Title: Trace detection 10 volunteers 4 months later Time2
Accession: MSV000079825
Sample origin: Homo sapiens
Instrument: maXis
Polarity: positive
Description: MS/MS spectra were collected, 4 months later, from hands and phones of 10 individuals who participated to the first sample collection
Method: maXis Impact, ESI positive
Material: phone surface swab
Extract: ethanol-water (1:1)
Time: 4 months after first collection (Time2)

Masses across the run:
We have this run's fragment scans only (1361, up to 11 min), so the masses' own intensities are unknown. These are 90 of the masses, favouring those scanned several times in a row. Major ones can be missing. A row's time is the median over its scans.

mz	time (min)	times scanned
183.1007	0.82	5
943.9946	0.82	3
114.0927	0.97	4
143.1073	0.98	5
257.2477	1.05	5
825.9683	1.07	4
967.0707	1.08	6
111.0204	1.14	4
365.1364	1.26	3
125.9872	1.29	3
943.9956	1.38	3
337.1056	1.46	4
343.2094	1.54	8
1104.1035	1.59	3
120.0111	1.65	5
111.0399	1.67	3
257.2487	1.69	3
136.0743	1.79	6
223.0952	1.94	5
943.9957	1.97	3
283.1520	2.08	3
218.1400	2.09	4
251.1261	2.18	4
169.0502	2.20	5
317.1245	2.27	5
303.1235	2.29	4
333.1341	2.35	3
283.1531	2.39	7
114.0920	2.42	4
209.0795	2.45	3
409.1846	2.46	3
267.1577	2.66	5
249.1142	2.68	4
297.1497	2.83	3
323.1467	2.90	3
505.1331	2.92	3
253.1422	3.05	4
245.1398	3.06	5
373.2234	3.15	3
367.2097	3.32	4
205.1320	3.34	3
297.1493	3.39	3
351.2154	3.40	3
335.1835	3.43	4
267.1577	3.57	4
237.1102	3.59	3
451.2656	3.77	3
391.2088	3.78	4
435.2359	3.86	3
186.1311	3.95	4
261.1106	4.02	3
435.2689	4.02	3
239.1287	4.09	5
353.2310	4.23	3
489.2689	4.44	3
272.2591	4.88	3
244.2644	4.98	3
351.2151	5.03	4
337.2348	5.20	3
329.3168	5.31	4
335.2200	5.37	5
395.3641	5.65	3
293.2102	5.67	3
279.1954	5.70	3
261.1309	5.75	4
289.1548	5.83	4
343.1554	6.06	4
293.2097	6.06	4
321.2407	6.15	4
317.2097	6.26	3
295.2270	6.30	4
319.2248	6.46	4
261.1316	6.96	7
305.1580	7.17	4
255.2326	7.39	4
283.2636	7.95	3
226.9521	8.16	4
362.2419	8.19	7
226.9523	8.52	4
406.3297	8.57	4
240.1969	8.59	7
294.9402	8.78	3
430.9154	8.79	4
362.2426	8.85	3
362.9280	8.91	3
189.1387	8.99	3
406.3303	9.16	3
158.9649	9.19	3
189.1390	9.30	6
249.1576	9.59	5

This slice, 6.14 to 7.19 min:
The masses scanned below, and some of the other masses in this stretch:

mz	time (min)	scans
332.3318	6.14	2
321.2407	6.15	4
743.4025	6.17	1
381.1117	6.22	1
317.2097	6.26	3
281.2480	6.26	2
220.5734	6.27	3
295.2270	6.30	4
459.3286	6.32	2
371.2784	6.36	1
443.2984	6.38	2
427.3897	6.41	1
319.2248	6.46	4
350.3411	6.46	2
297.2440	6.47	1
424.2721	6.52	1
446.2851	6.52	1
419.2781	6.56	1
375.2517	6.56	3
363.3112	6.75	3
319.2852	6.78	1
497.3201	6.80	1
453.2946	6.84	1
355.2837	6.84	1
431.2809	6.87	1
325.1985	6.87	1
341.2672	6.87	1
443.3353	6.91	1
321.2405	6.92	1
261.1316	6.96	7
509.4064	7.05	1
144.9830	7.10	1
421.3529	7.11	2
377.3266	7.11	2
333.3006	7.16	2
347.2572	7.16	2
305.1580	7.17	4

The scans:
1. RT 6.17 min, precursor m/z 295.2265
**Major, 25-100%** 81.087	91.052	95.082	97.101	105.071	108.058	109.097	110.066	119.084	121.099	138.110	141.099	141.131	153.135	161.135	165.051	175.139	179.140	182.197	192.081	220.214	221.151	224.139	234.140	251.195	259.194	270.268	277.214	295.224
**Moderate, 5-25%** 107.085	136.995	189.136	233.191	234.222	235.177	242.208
Best ion formula, uncertain: C18H31O3+. Some main peaks are unassigned, so the spectrum may be mixed.

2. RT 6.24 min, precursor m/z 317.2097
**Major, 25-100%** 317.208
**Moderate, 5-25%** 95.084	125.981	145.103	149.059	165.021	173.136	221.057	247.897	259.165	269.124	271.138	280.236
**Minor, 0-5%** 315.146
Best ion formula, uncertain: C18H30NaO3+. Another ion of the same compound would help confirm this.

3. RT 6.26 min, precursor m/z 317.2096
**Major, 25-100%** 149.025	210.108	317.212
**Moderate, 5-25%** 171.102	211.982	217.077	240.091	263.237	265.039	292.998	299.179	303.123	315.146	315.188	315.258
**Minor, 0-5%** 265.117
Best ion formula, uncertain: C18H30NaO3+. Another ion of the same compound would help confirm this. Some main peaks are unassigned, so the spectrum may be mixed.

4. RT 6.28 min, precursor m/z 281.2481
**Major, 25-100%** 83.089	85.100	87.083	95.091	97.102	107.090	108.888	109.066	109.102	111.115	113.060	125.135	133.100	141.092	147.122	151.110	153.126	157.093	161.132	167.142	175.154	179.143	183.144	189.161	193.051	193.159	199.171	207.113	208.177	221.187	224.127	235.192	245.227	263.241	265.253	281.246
Best ion formula, uncertain: C18H33O2+. Some main peaks are unassigned, so the spectrum may be mixed.

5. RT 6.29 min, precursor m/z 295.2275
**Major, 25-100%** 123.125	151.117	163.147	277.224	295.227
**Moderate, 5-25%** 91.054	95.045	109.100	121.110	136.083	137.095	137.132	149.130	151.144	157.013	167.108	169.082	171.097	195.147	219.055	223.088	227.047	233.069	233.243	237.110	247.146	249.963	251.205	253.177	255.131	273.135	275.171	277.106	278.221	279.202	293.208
Best ion formula, uncertain: C18H31O3+. This scan alone may not settle the call. Some main peaks are unassigned, so the spectrum may be mixed.

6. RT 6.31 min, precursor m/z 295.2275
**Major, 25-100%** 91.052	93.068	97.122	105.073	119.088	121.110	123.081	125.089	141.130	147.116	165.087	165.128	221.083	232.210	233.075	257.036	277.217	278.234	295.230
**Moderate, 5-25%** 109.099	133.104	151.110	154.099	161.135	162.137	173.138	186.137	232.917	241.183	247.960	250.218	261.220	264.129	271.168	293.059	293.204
The ion is C18H31O3+. Some main peaks are unassigned, so the spectrum may be mixed.

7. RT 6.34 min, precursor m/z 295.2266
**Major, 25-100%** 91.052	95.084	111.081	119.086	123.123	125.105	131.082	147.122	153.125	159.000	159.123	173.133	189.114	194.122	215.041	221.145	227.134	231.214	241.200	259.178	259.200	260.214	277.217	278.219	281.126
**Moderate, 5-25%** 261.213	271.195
Best ion formula, uncertain: C18H31O3+. Some main peaks are unassigned, so the spectrum may be mixed.

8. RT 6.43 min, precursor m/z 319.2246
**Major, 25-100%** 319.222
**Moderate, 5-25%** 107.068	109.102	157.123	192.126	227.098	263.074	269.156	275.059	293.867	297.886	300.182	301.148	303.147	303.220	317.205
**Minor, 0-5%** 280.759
Best ion formula, uncertain: C18H32NaO3+. Another ion of the same compound would help confirm this.

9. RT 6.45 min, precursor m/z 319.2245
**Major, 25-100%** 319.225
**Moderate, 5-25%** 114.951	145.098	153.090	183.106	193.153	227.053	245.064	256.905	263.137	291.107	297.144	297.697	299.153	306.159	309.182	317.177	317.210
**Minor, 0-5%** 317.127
Best ion formula, uncertain: C18H32NaO3+. Another ion of the same compound would help confirm this.

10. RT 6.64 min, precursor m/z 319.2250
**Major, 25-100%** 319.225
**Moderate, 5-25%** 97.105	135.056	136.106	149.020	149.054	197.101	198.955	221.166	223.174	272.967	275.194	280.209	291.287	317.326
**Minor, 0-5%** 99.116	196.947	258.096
Best ion formula, uncertain: C18H32NaO3+. Another ion of the same compound would help confirm this.

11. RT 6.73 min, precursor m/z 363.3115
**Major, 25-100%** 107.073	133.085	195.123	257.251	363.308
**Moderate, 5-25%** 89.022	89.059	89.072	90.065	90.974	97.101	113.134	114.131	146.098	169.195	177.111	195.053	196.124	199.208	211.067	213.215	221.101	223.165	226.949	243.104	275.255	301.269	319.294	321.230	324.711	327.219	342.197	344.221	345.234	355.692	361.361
Tentatively 3,6,9,12-Tetraoxatetracosan-1-ol, CCCCCCCCCCCCOCCOCCOCCOCCO or a related isomer (C20H42O5, [M+H]+).

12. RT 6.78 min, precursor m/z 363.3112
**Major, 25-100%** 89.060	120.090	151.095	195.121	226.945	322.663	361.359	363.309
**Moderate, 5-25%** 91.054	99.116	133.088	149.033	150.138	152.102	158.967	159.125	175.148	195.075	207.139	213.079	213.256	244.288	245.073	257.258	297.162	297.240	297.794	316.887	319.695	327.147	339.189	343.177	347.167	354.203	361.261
The ion is C20H43O5+. This scan alone may not settle the call.

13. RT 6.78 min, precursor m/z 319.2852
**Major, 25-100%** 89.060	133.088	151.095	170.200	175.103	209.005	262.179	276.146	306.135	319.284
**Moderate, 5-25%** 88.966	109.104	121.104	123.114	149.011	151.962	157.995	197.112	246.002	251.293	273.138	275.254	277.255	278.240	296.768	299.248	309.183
The ion is C18H39O4+. This scan alone may not settle the call. Some main peaks are unassigned, so the spectrum may be mixed.

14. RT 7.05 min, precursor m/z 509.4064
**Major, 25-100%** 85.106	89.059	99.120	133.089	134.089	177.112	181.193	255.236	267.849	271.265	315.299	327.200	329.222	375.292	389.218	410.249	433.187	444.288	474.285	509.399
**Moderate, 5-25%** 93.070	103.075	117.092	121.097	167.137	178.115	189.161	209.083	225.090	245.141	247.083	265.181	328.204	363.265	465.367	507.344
Best ion formula, uncertain: C27H57O8+. This scan alone may not settle the call.

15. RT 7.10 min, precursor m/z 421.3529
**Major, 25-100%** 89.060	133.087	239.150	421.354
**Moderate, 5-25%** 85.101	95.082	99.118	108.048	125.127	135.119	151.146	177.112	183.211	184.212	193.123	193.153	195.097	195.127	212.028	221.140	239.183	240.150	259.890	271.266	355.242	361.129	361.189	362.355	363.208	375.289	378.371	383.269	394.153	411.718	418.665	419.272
C23H49O6+; most likely C23H48O6 as [M+H]+. No structure assigned.

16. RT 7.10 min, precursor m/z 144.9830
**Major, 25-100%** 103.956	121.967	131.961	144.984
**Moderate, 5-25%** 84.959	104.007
Reads as inorganic or metal-containing ion.

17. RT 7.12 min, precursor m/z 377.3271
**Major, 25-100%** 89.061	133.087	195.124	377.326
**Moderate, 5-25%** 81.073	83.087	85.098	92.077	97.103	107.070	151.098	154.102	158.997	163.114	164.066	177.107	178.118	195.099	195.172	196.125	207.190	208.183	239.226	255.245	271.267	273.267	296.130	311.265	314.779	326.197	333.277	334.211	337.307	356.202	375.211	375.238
Best ion formula, uncertain: C21H45O5+. This scan alone may not settle the call.

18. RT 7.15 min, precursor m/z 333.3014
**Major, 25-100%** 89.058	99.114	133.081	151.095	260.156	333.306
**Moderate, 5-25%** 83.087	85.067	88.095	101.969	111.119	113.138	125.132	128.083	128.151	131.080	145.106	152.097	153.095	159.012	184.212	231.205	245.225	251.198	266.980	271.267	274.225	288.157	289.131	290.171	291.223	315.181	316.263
Best ion formula, uncertain: C19H41O4+. Some main peaks are unassigned, so the spectrum may be mixed.

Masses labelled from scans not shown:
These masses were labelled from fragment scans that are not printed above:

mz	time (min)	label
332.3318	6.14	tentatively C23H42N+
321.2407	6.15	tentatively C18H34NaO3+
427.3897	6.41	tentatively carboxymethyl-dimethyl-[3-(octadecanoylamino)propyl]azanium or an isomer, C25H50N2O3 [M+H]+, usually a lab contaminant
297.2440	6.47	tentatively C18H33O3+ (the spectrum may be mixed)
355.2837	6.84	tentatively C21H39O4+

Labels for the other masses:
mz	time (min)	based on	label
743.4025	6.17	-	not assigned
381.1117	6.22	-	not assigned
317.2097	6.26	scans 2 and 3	tentatively C18H30NaO3+
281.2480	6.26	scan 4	tentatively C18H33O2+ (the spectrum may be mixed)
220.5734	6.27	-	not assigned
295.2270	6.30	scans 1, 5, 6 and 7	tentatively C18H31O3+ (the spectrum may be mixed)
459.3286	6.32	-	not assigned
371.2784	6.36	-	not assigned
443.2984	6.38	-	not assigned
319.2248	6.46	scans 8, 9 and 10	tentatively C18H32NaO3+
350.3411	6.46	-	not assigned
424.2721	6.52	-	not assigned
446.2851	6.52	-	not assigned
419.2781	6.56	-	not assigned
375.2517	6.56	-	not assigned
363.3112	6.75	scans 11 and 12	tentatively 3,6,9,12-Tetraoxatetracosan-1-ol or an isomer, C20H42O5 [M+H]+, usually a lab contaminant
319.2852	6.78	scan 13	probably C18H39O4+ (the spectrum may be mixed)
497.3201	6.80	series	likely a PEG-type polymer or detergent, one of a series with steps of C2H4O
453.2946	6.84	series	likely a PEG-type polymer or detergent, one of a series with steps of C2H4O
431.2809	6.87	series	likely a PEG-type polymer or detergent, one of a series with steps of C2H4O
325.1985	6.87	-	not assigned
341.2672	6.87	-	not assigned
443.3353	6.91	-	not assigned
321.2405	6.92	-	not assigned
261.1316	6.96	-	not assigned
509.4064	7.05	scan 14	tentatively C27H57O8+, in a PEG-type series, so probably a contaminant
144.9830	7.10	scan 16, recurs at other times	probably an inorganic or metal-containing ion (perhaps background, or a peak's tail)
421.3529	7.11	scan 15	probably C23H48O6 [M+H]+, in a PEG-type series, so probably a contaminant
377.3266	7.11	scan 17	tentatively C21H45O5+, in a PEG-type series, so probably a contaminant
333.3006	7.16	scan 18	tentatively C19H41O4+ (the spectrum may be mixed), in a PEG-type series, so probably a contaminant
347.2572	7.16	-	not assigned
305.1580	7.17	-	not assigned